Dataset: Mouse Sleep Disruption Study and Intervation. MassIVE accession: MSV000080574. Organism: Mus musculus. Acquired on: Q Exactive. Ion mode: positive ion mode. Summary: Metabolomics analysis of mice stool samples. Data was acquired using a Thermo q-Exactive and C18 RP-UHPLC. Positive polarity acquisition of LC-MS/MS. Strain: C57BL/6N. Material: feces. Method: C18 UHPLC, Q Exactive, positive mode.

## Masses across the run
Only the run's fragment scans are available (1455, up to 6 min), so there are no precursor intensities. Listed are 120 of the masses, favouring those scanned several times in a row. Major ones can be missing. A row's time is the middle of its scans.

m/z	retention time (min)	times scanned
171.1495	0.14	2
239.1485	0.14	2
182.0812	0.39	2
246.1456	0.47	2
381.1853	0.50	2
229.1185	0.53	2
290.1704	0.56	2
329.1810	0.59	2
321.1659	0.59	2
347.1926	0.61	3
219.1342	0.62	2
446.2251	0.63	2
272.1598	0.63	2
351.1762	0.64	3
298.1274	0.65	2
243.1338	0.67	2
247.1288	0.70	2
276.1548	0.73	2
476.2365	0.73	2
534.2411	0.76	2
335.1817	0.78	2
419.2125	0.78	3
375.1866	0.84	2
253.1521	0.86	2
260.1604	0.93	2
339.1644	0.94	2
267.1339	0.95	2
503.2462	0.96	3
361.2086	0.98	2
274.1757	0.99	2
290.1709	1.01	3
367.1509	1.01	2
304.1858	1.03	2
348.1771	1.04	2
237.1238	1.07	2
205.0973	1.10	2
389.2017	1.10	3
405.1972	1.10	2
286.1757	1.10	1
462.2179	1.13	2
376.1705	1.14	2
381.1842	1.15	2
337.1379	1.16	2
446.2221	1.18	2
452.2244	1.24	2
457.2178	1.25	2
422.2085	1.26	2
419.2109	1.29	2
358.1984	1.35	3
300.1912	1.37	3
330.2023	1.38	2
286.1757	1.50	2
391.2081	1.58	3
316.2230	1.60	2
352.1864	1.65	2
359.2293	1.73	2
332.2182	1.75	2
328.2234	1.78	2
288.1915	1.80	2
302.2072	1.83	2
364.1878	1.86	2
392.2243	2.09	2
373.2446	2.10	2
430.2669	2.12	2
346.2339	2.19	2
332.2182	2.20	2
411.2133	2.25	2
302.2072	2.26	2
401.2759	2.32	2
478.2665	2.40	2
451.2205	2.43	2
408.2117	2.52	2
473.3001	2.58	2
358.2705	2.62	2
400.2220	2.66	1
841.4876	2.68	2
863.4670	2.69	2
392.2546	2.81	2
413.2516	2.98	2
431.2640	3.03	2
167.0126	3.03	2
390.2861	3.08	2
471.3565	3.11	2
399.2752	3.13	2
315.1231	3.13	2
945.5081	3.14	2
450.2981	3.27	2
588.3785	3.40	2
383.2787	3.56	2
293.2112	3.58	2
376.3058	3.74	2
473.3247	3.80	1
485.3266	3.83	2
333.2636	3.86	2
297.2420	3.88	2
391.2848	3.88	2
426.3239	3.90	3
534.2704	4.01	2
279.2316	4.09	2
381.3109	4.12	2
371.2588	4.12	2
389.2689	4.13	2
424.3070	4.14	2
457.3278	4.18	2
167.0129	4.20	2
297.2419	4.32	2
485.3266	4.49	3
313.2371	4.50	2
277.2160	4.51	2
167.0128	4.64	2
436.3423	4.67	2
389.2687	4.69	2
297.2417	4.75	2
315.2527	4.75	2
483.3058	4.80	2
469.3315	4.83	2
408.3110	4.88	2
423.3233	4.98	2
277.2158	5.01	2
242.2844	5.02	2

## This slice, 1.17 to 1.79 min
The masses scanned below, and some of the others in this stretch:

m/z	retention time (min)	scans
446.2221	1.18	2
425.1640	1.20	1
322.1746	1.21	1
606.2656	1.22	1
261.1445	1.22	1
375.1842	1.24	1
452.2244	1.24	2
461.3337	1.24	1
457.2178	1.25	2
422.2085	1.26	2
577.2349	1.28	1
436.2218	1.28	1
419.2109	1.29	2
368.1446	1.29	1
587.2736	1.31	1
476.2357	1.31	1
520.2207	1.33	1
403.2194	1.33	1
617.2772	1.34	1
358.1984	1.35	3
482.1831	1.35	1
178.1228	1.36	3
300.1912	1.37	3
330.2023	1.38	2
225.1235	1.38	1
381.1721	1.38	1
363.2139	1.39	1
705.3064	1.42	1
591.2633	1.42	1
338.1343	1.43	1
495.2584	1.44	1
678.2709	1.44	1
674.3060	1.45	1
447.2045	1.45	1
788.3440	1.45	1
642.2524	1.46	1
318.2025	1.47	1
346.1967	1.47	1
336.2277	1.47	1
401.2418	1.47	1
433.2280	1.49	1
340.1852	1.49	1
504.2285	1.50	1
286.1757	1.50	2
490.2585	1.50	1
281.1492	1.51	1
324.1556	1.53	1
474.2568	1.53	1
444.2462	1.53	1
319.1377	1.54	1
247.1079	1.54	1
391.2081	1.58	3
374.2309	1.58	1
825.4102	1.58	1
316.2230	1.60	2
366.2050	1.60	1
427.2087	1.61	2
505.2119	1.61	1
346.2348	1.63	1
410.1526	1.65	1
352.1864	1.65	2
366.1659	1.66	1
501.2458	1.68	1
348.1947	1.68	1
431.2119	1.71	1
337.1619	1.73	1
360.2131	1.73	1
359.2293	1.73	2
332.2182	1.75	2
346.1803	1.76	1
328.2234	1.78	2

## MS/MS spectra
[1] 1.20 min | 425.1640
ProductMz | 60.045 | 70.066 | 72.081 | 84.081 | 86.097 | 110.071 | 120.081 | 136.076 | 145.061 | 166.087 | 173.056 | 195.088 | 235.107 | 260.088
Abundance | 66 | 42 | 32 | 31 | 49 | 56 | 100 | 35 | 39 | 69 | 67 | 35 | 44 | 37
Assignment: C18H25N4O8+; most likely C18H24N4O8 as [M+H]+. No structure assigned. Likely class: Polypeptides.
Fragment ions: 60.045 = C2H6NO+; 70.066 = C4H8N+; 72.081 = C4H10N+; 84.081 = C5H10N+; 86.097 = C5H12N+; 110.071 = C5H8N3+; 136.076 = C8H10NO+; 145.061 = C5H9N2O3+; 166.087 = C9H12NO2+; 173.056 = C6H9N2O4+; 235.107 = C12H15N2O3+ loss of C6H10N2O5; 260.088 = C9H14N3O6+ loss of C9H11NO2
Structure candidates for C18H24N4O8 [M+H]+, most likely first: NC(CC(=O)O)C(=O)NCC(=O)NC(CO)C(=O)NC(Cc1ccccc1)C(=O)O (in silico) (0.05); NCC(=O)NC(CC(=O)O)C(=O)NC(CO)C(=O)NC(Cc1ccccc1)C(=O)O (in silico) (0.05); something else (0.90)

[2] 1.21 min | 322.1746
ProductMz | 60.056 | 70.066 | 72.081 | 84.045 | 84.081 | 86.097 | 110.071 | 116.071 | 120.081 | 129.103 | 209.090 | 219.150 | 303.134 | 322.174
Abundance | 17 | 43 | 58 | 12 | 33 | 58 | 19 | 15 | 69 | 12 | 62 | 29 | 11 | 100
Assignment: C14H25N3NaO4+; most likely C14H25N3O4 as [M+Na]+. No structure assigned. Another ion of the same compound would help confirm this.
Fragment ions: 70.066 = C4H8N+; 72.081 = C4H10N+; 84.045 = C4H6NO+; 84.081 = C5H10N+; 86.097 = C5H12N+; 110.071 = C5H8N3+; 116.071 = C5H10NO2+; 129.103 = C6H13N2O+ loss of C8H12NNaO3; 209.090 = C8H14N2NaO3+ loss of C6H11NO; 219.150 = C13H19N2O+; 322.174 = C14H25N3NaO4+ precursor

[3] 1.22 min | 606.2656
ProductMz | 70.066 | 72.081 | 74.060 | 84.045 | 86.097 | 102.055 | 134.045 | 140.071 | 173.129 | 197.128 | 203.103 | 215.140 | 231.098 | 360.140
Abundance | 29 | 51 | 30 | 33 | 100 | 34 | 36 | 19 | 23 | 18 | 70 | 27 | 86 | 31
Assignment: Small ions: 140.071 C7H10NO2+, 102.055 C4H8NO2+, 86.097 C5H12N+, 84.045 C4H6NO+, 74.060 C3H8NO+, 72.081 C4H10N+, 70.066 C4H8N+. Possible markers: 86.097 (leucine or isoleucine immonium), 84.045 (glutamate or glutamine fragment), 70.066 (proline immonium). Formula: undetermined. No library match.

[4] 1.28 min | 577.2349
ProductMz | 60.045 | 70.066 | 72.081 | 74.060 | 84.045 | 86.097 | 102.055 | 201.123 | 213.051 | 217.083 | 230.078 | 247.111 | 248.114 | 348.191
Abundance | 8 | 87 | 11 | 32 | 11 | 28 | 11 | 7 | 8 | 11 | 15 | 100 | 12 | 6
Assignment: Candidate ion formulas, none certain: C32H34FN2O7+, score 0.87; C23H37N4O13+, score 0.09. If right, neutral C32H33FN2O7, [M+H]+. If C32H34FN2O7+: peaks explained: 247.111 C18H15O+, 213.051 C8H9N2O5+, 201.123 C9H17N2O3+, 102.055 C4H8NO2+, 86.097 C5H12N+, 84.045 C4H6NO+, 74.060 C3H8NO+, 72.081 C4H10N+, 70.066 C4H8N+, 60.045 C2H6NO+. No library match.

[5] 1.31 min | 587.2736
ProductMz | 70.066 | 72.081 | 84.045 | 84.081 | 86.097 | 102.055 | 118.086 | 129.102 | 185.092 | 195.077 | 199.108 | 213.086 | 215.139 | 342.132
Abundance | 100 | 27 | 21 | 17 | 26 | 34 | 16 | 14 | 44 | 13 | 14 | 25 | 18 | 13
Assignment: Small ions: 118.086 C5H12NO2+, 102.055 C4H8NO2+, 86.097 C5H12N+, 84.081 C5H10N+, 84.045 C4H6NO+, 72.081 C4H10N+, 70.066 C4H8N+. Possible markers: 86.097 (leucine or isoleucine immonium), 84.081 (lysine or pipecolate immonium), 84.045 (glutamate or glutamine fragment). Formula: undetermined. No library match.

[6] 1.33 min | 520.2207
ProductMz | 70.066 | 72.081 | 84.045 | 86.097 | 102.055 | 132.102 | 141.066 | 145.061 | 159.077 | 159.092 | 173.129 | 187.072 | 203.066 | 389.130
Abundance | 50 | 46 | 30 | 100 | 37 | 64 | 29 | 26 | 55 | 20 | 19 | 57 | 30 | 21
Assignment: C20H34N5O11+; most likely C20H33N5O11 as [M+H]+. No structure assigned.
Fragment ions: 70.066 = C4H8N+; 72.081 = C4H10N+; 84.045 = C4H6NO+; 86.097 = C5H12N+; 102.055 = C4H8NO2+; 132.102 = C6H14NO2+; 141.066 = C6H9N2O2+; 145.061 = C5H9N2O3+; 159.077 = C6H11N2O3+; 159.092 = C10H11N2+; 173.129 = C8H17N2O2+; 187.072 = C7H11N2O4+; 203.066 = C7H11N2O5+; 389.130 = C14H21N4O9+ loss of C6H13NO2

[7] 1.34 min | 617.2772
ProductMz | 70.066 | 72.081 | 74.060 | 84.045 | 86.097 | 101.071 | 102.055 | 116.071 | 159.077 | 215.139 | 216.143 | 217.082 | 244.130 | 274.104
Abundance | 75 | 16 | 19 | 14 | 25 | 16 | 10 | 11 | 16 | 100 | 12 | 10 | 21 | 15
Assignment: C25H41N6O12+; most likely C25H40N6O12 as [M+H]+. No structure assigned.
Fragment ions: 70.066 = C4H8N+; 72.081 = C4H10N+; 74.060 = C3H8NO+; 84.045 = C4H6NO+; 86.097 = C5H12N+; 101.071 = C4H9N2O+; 102.055 = C4H8NO2+; 116.071 = C5H10NO2+; 159.077 = C6H11N2O3+; 215.139 = C10H19N2O3+; 244.130 = C10H18N3O4+; 274.104 = C10H16N3O6+

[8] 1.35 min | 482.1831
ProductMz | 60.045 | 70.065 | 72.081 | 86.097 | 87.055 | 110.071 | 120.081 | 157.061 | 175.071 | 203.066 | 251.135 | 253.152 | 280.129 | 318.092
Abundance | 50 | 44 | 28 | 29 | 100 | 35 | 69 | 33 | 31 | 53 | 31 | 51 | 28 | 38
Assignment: Small ions: 87.055 C3H7N2O+, 86.097 C5H12N+, 72.081 C4H10N+, 70.065 C4H8N+, 60.045 C2H6NO+. Possible markers: 86.097 (leucine or isoleucine immonium), 70.065 (proline immonium). Formula: undetermined. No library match.

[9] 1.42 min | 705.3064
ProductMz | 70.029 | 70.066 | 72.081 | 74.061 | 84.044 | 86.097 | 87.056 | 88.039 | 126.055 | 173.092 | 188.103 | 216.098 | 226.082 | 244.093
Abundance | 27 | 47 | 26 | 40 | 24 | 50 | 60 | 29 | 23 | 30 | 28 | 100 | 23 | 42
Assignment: Candidate ion formulas, none certain: C26H49N4O18+, score 0.50; C23H53N4O18S+, score 0.49. If C26H49N4O18+: fragment formulas: 244.093 C9H14N3O5+, 226.082 C9H12N3O4+, 216.098 C8H14N3O4+, 188.103 C7H14N3O3+, 173.092 C7H13N2O3+, 126.055 C6H8NO2+, 88.039 C3H6NO2+, 87.056 C3H7N2O+, 86.097 C5H12N+, 84.044 C4H6NO+, 74.061 C3H8NO+, 72.081 C4H10N+, 70.066 C4H8N+, 70.029 C3H4NO+. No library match.

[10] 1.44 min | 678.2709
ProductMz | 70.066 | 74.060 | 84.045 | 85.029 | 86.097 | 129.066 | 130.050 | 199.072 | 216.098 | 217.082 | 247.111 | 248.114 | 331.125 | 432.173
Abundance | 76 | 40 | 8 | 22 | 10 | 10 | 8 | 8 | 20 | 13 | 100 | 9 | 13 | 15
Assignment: C26H44N7O12S+; most likely C26H43N7O12S as [M+H]+. No structure assigned.
Fragment ions: 70.066 = C4H8N+; 74.060 = C3H8NO+; 84.045 = C4H6NO+; 85.029 = C4H5O2+; 86.097 = C5H12N+; 129.066 = C5H9N2O2+; 130.050 = C5H8NO3+; 199.072 = C8H11N2O4+; 217.082 = C8H13N2O5+; 432.173 = C16H26N5O9+

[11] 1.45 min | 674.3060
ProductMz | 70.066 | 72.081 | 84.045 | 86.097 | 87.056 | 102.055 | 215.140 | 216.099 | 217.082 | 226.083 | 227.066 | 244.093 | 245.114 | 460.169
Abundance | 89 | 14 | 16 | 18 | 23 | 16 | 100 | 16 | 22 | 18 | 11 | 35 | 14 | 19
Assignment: Small ions: 102.055 C4H8NO2+, 87.056 C3H7N2O+, 86.097 C5H12N+, 84.045 C4H6NO+, 72.081 C4H10N+, 70.066 C4H8N+. Possible markers: 86.097 (leucine or isoleucine immonium), 84.045 (glutamate or glutamine fragment), 70.066 (proline immonium). Formula: undetermined. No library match.

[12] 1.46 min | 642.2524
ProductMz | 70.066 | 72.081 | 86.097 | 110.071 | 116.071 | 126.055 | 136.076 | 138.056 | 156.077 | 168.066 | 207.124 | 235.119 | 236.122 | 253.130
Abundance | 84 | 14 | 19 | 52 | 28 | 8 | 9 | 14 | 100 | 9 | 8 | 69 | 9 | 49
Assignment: The ion is C29H36N7O10+. Likely class: Polypeptides.
Fragment ions: 70.066 = C4H8N+; 72.081 = C4H10N+; 86.097 = C5H12N+; 110.071 = C5H8N3+; 116.071 = C5H10NO2+; 126.055 = C6H8NO2+; 136.076 = C8H10NO+; 138.056 = C7H8NO2+; 156.077 = C6H10N3O2+; 168.066 = C8H10NO3+; 207.124 = C10H15N4O+

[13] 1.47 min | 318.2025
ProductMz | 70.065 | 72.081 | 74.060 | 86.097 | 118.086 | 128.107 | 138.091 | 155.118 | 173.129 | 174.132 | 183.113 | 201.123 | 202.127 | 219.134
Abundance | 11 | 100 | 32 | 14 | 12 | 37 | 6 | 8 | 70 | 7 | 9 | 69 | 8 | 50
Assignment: C14H28N3O5+; most likely C14H27N3O5 as [M+H]+. No structure assigned.
Fragment ions: 70.065 = C4H8N+; 72.081 = C4H10N+; 74.060 = C3H8NO+; 86.097 = C5H12N+; 118.086 = C5H12NO2+; 128.107 = C7H14NO+ loss of C7H14N2O4; 138.091 = C8H12NO+ loss of C6H16N2O4; 155.118 = C8H15N2O+ loss of C6H13NO4; 173.129 = C8H17N2O2+ loss of C6H11NO3; 183.113 = C9H15N2O2+ loss of C5H13NO3; 201.123 = C9H17N2O3+ loss of C5H11NO2; 219.134 = C9H19N2O4+ loss of C5H9NO
Structure candidates for C14H27N3O5 [M+H]+, most likely first: Val-Thr-Val, CC(C)C(N)C(=O)NC(C(=O)NC(C(=O)O)C(C)C)C(C)O (0.49); something else (0.51)

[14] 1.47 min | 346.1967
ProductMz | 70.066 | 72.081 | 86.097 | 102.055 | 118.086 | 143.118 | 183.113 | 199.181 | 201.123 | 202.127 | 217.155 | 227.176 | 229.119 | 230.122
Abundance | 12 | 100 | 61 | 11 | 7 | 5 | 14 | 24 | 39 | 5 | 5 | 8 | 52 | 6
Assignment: C15H28N3O6+; most likely C15H27N3O6 as [M+H]+. No structure assigned.
Fragment ions: 70.066 = C4H8N+; 72.081 = C4H10N+; 86.097 = C5H12N+; 102.055 = C4H8NO2+; 118.086 = C5H12NO2+; 143.118 = C7H15N2O+; 183.113 = C9H15N2O2+ loss of C6H13NO4; 199.181 = C11H23N2O+ loss of C4H5NO5; 201.123 = C9H17N2O3+ loss of C6H11NO3; 217.155 = C10H21N2O3+ loss of C5H7NO3; 227.176 = C12H23N2O2+ loss of C3H5NO4; 229.119 = C10H17N2O4+ loss of C5H11NO2

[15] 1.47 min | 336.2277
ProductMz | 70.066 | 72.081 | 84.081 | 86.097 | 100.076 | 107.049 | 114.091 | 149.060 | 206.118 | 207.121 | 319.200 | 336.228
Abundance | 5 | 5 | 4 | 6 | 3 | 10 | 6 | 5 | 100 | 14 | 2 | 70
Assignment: C18H30N3O3+; most likely C18H29N3O3 as [M+H]+. No structure assigned. Likely class: Phenols.
Fragment ions: 70.066 = C4H8N+; 72.081 = C4H10N+; 84.081 = C5H10N+; 86.097 = C5H12N+; 107.049 = C7H7O+; 114.091 = C6H12NO+; 149.060 = C9H9O2+ loss of C9H21N3O; 206.118 = C12H16NO2+ loss of C6H14N2O; 336.228 = C18H30N3O3+ precursor
Structure candidates for C18H29N3O3 [M+H]+, most likely first: CC(=O)NCCCCNCCCNC(=O)CCc1ccc(O)cc1 (in silico) (0.22); something else (0.78)

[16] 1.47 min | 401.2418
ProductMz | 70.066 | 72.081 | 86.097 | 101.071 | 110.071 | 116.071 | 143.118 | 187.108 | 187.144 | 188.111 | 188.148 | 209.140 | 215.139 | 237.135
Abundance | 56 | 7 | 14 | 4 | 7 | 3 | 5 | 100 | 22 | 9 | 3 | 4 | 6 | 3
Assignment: C18H33N4O6+; most likely C18H32N4O6 as [M+H]+. No structure assigned.
Fragment ions: 70.066 = C4H8N+; 72.081 = C4H10N+; 86.097 = C5H12N+; 101.071 = C4H9N2O+; 110.071 = C5H8N3+; 143.118 = C7H15N2O+; 187.108 = C8H15N2O3+; 187.144 = C9H19N2O2+; 209.140 = C10H17N4O+ loss of C8H16O5; 215.139 = C10H19N2O3+ loss of C8H14N2O3

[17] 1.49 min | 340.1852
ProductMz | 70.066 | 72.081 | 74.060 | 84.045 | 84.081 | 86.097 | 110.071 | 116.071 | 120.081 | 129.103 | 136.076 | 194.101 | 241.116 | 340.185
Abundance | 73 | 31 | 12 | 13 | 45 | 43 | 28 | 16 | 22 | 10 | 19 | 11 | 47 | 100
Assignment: Elutes with scan 13, and together they fit one molecule, C14H27N3O5, as [M+H]+ there and [M+Na]+ here. That would make the ion C14H27N3NaO5+.
Fragment ions: 70.066 = C4H8N+; 72.081 = C4H10N+; 74.060 = C3H8NO+; 84.045 = C4H6NO+; 84.081 = C5H10N+; 86.097 = C5H12N+; 110.071 = C5H8N3+; 116.071 = C5H10NO2+; 129.103 = C6H13N2O+; 136.076 = C8H10NO+; 241.116 = C9H18N2NaO4+ loss of C5H9NO; 340.185 = C14H27N3NaO5+ precursor

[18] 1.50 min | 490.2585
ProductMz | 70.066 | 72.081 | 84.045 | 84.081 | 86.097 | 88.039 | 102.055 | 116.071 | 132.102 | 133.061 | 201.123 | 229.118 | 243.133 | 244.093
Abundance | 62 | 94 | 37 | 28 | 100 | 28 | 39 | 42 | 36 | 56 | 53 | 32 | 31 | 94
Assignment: Small ions: 116.071 C5H10NO2+, 102.055 C4H8NO2+, 88.039 C3H6NO2+, 86.097 C5H12N+, 84.081 C5H10N+, 84.045 C4H6NO+, 72.081 C4H10N+, 70.066 C4H8N+. Possible markers: 86.097 (leucine or isoleucine immonium), 84.081 (lysine or pipecolate immonium), 84.045 (glutamate or glutamine fragment). Candidate ion formulas, none certain: C22H40N3O7S+, score 0.13. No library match.

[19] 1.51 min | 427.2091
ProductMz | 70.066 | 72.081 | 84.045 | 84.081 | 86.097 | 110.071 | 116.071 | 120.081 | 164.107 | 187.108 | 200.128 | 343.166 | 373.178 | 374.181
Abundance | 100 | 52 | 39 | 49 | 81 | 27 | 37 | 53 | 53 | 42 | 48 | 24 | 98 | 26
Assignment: Best ion formula, uncertain: C20H31N2O8+. This scan alone may not settle the call.
Fragment ions: 70.066 = C4H8N+; 72.081 = C4H10N+; 84.045 = C4H6NO+; 84.081 = C5H10N+; 86.097 = C5H12N+; 116.071 = C5H10NO2+; 164.107 = C10H14NO+; 187.108 = C8H15N2O3+; 200.128 = C10H18NO3+; 343.166 = C19H23N2O4+; 373.178 = C20H25N2O5+ loss of 3 H2O

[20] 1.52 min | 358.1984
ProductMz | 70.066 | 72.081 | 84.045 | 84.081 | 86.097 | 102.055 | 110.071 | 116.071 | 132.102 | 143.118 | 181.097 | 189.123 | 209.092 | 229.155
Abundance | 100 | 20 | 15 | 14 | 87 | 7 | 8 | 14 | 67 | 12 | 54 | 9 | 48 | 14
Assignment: C16H28N3O6+; most likely C16H27N3O6 as [M+H]+. No structure assigned. Likely class: Carboxylic acids and derivatives.
Fragment ions: 70.066 = C4H8N+; 72.081 = C4H10N+; 84.045 = C4H6NO+; 84.081 = C5H10N+; 86.097 = C5H12N+; 102.055 = C4H8NO2+; 110.071 = C5H8N3+; 116.071 = C5H10NO2+; 132.102 = C6H14NO2+; 143.118 = C7H15N2O+; 181.097 = C9H13N2O2+ loss of C7H15NO4; 189.123 = C8H17N2O3+ loss of C8H11NO3; 209.092 = C10H13N2O3+ loss of C6H15NO3; 229.155 = C11H21N2O3+ loss of C5H7NO3
Structure candidates for C16H27N3O6 [M+H]+, most likely first: Pro-Glu-Ile, CCC(C)C(NC(=O)C(CCC(=O)O)NC(=O)C1CCCN1)C(=O)O (0.12); Glu-Ile-Pro, CCC(C)C(NC(=O)C(N)CCC(=O)O)C(=O)N1CCCC1C(=O)O (0.03); something else (0.85)

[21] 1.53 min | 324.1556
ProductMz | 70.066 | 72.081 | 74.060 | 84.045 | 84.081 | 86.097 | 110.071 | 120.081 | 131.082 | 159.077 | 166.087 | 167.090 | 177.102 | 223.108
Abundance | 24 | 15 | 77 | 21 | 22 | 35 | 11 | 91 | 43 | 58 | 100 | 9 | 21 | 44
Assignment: The ion is C15H22N3O5+. Likely class: Polypeptides. May be an in-source fragment.
Fragment ions: 70.066 = C4H8N+; 72.081 = C4H10N+; 74.060 = C3H8NO+; 84.045 = C4H6NO+; 84.081 = C5H10N+; 86.097 = C5H12N+; 110.071 = C5H8N3+; 131.082 = C5H11N2O2+ loss of C10H11NO3; 159.077 = C6H11N2O3+ loss of C9H11NO2; 166.087 = C9H12NO2+ loss of C6H10N2O3; 177.102 = C10H13N2O+ loss of C5H9NO4; 223.108 = C11H15N2O3+ loss of C4H7NO2

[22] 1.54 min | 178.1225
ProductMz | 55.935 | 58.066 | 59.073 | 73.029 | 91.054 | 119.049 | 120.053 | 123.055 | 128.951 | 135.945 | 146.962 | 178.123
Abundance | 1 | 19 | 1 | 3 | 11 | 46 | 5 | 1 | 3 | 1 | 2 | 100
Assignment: The ion is C11H16NO+.
Fragment ions: 58.066 = C3H8N+ loss of C8H8O; 91.054 = C7H7+ loss of C4H9NO; 119.049 = C8H7O+ loss of C3H9N; 178.123 = C11H16NO+ precursor
Structure candidates for C11H16NO [M]+, most likely first: (3-formylphenyl)methyl-trimethylazanium, C[N+](C)(C)Cc1cccc(C=O)c1 (0.34); (2-formylphenyl)methyl-trimethylazanium, C[N+](C)(C)Cc1ccccc1C=O (0.27); trimethyl(phenacyl)azanium, C[N+](C)(C)CC(=O)c1ccccc1 (0.16); (4-formylphenyl)methyl-trimethylazanium, C[N+](C)(C)Cc1ccc(C=O)cc1 (0.04); something else (0.19)

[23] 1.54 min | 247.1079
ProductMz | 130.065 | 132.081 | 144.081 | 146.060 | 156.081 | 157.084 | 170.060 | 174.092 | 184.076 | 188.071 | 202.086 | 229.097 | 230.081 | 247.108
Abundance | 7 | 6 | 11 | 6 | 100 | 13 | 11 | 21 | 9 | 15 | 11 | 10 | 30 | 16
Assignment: The ion is C13H15N2O3+.
Fragment ions: 130.065 = C9H8N+ loss of C4H7NO3; 132.081 = C9H10N+ loss of C4H5NO3; 144.081 = C10H10N+ loss of C3H5NO3; 146.060 = C9H8NO+ loss of C4H7NO2; 156.081 = C11H10N+ loss of C2H5NO3; 170.060 = C11H8NO+ loss of C2H7NO2; 174.092 = C11H12NO+ loss of C2H3NO2; 184.076 = C12H10NO+ loss of CH5NO2; 188.071 = C11H10NO2+ loss of C2H5NO; 202.086 = C12H12NO2+ loss of CH3NO; 229.097 = C13H13N2O2+ loss of H2O; 230.081 = C13H12NO3+ loss of NH3; 247.108 = C13H15N2O3+ precursor

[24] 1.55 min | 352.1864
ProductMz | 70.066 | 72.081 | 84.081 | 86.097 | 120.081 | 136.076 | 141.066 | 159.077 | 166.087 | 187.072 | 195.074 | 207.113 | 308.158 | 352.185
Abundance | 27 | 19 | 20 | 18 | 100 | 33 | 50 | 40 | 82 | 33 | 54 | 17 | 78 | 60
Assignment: C17H26N3O5+; most likely C17H25N3O5 as [M+H]+. No structure assigned. This scan alone may not settle the call.
Fragment ions: 70.066 = C4H8N+; 72.081 = C4H10N+; 84.081 = C5H10N+; 86.097 = C5H12N+; 136.076 = C8H10NO+; 141.066 = C6H9N2O2+; 159.077 = C6H11N2O3+ loss of C11H15NO2; 166.087 = C9H12NO2+ loss of C8H14N2O3; 187.072 = C7H11N2O4+ loss of C10H15NO; 207.113 = C11H15N2O2+ loss of C6H11NO3; 352.185 = C17H26N3O5+ precursor

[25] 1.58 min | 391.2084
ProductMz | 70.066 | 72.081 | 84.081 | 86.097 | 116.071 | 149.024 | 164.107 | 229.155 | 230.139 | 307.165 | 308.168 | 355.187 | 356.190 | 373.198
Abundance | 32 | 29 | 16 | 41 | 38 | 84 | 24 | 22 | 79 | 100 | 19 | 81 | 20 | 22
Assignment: C17H31N2O8+; most likely C17H30N2O8 as [M+H]+. No structure assigned. This scan alone may not settle the call.
Fragment ions: 70.066 = C4H8N+; 72.081 = C4H10N+; 84.081 = C5H10N+; 86.097 = C5H12N+; 116.071 = C5H10NO2+; 149.024 = C8H5O3+; 164.107 = C10H14NO+; 229.155 = C11H21N2O3+ loss of C6H10O5; 230.139 = C11H20NO4+ loss of C6H11NO4; 307.165 = C16H23N2O4+; 355.187 = C17H27N2O6+ loss of 2 H2O; 373.198 = C17H29N2O7+ loss of H2O
Structure candidates for C17H30N2O8 [M+H]+, most likely first: CC(C)CC(NCC(=O)C(O)C(O)C(O)CO)C(=O)N1CCCC1C(=O)O (in silico) (0.11); something else (0.89)

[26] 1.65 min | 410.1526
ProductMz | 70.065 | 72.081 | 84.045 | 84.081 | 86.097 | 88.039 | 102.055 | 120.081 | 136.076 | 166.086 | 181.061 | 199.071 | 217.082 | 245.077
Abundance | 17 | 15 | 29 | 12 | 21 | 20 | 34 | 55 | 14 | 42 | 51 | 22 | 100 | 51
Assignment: Small ions: 102.055 C4H8NO2+, 88.039 C3H6NO2+, 86.097 C5H12N+, 84.081 C5H10N+, 84.045 C4H6NO+, 72.081 C4H10N+, 70.065 C4H8N+. Possible markers: 86.097 (leucine or isoleucine immonium), 84.045 (glutamate or glutamine fragment), 70.065 (proline immonium). Formula: undetermined. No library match.

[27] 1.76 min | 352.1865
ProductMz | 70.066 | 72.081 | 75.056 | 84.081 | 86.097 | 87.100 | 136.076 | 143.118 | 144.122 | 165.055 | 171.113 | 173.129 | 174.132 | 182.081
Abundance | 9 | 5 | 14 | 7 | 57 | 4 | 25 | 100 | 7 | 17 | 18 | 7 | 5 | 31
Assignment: C17H26N3O5+; most likely C17H25N3O5 as [M+H]+. No structure assigned.
Fragment ions: 70.066 = C4H8N+; 72.081 = C4H10N+; 75.056 = C2H7N2O+; 84.081 = C5H10N+; 86.097 = C5H12N+; 136.076 = C8H10NO+; 143.118 = C7H15N2O+; 165.055 = C9H9O3+ loss of C8H17N3O2; 171.113 = C8H15N2O2+ loss of C9H11NO3; 173.129 = C8H17N2O2+ loss of C9H9NO3; 182.081 = C9H12NO3+ loss of C8H14N2O2
Structure candidates for C17H25N3O5 [M+H]+, most likely first: Gly-Leu-Tyr, CC(C)CC(NC(=O)CN)C(=O)NC(Cc1ccc(O)cc1)C(=O)O (0.07); Gly-Ile-Tyr, CCC(C)C(NC(=O)CN)C(=O)NC(Cc1ccc(O)cc1)C(=O)O (0.06); Ile-Gly-Tyr, CCC(C)C(N)C(=O)NCC(=O)NC(Cc1ccc(O)cc1)C(=O)O (0.06); Leu-Gly-Tyr, CC(C)CC(N)C(=O)NCC(=O)NC(Cc1ccc(O)cc1)C(=O)O (0.05); something else (0.76)

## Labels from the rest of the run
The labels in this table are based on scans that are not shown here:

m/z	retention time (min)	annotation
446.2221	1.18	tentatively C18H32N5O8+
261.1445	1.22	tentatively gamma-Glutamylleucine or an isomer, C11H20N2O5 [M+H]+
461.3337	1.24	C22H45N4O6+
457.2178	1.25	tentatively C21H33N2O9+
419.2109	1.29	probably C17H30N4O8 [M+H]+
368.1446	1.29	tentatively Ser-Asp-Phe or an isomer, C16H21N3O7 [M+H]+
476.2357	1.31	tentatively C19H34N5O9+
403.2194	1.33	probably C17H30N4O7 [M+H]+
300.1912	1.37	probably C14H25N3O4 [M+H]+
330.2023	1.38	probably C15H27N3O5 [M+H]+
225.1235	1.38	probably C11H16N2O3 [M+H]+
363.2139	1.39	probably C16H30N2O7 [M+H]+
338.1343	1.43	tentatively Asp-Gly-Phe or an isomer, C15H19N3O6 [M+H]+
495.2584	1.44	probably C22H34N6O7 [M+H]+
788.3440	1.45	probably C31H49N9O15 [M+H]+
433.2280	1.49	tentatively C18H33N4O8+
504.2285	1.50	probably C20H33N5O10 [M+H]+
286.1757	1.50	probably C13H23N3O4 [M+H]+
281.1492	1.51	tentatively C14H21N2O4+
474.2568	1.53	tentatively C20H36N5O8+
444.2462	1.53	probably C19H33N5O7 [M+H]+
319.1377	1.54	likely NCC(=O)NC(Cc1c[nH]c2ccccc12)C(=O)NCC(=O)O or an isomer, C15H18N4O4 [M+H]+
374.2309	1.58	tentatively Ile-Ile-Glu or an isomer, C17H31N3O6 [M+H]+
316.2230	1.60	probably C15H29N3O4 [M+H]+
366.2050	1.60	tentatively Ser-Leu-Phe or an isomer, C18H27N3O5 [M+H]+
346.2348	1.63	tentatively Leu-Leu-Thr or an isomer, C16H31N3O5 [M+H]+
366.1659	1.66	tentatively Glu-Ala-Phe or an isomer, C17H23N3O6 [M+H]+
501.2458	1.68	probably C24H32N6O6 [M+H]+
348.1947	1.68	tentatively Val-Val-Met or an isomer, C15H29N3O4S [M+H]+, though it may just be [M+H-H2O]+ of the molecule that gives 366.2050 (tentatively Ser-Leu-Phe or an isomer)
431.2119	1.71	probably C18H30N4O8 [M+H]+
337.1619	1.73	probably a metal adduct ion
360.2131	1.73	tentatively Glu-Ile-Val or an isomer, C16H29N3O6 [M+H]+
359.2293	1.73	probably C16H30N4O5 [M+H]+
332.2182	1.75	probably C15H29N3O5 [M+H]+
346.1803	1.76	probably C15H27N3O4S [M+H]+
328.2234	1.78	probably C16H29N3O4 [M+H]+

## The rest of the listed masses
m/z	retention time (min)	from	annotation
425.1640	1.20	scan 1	probably C18H24N4O8 [M+H]+
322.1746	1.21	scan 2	probably C14H25N3O4 [M+Na]+
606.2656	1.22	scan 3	unknown
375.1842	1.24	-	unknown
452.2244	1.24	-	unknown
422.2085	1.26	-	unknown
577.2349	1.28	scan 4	unknown
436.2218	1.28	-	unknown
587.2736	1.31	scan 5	unknown
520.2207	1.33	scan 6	probably C20H33N5O11 [M+H]+
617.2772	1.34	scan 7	probably C25H40N6O12 [M+H]+
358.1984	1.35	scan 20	probably C16H27N3O6 [M+H]+
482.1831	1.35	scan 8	unknown
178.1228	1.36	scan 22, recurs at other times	C11H16NO+ (perhaps background, or a peak's tail)
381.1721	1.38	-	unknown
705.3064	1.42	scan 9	unknown
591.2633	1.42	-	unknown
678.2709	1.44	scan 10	probably C26H43N7O12S [M+H]+
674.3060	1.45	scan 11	unknown
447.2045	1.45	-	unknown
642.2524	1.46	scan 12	C29H36N7O10+
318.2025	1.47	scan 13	probably C14H27N3O5 [M+H]+
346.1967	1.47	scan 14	probably C15H27N3O6 [M+H]+
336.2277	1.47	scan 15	probably C18H29N3O3 [M+H]+
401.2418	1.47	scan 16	probably C18H32N4O6 [M+H]+
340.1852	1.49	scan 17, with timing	probably [M+Na]+ of the molecule that gives 318.2025 (C14H27N3O5)
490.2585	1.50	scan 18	unknown
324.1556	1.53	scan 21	C15H22N3O5+
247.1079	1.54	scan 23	C13H15N2O3+
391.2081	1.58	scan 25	probably C17H30N2O8 [M+H]+
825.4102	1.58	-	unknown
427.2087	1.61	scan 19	tentatively C20H31N2O8+
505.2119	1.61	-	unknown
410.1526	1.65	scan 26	unknown
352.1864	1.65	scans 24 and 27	probably C17H25N3O5 [M+H]+

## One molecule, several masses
- At 1.47 min, 2 masses probably come from one molecule, C14H27N3O5: 318.2025 [M+H]+ and 340.1852 [M+Na]+.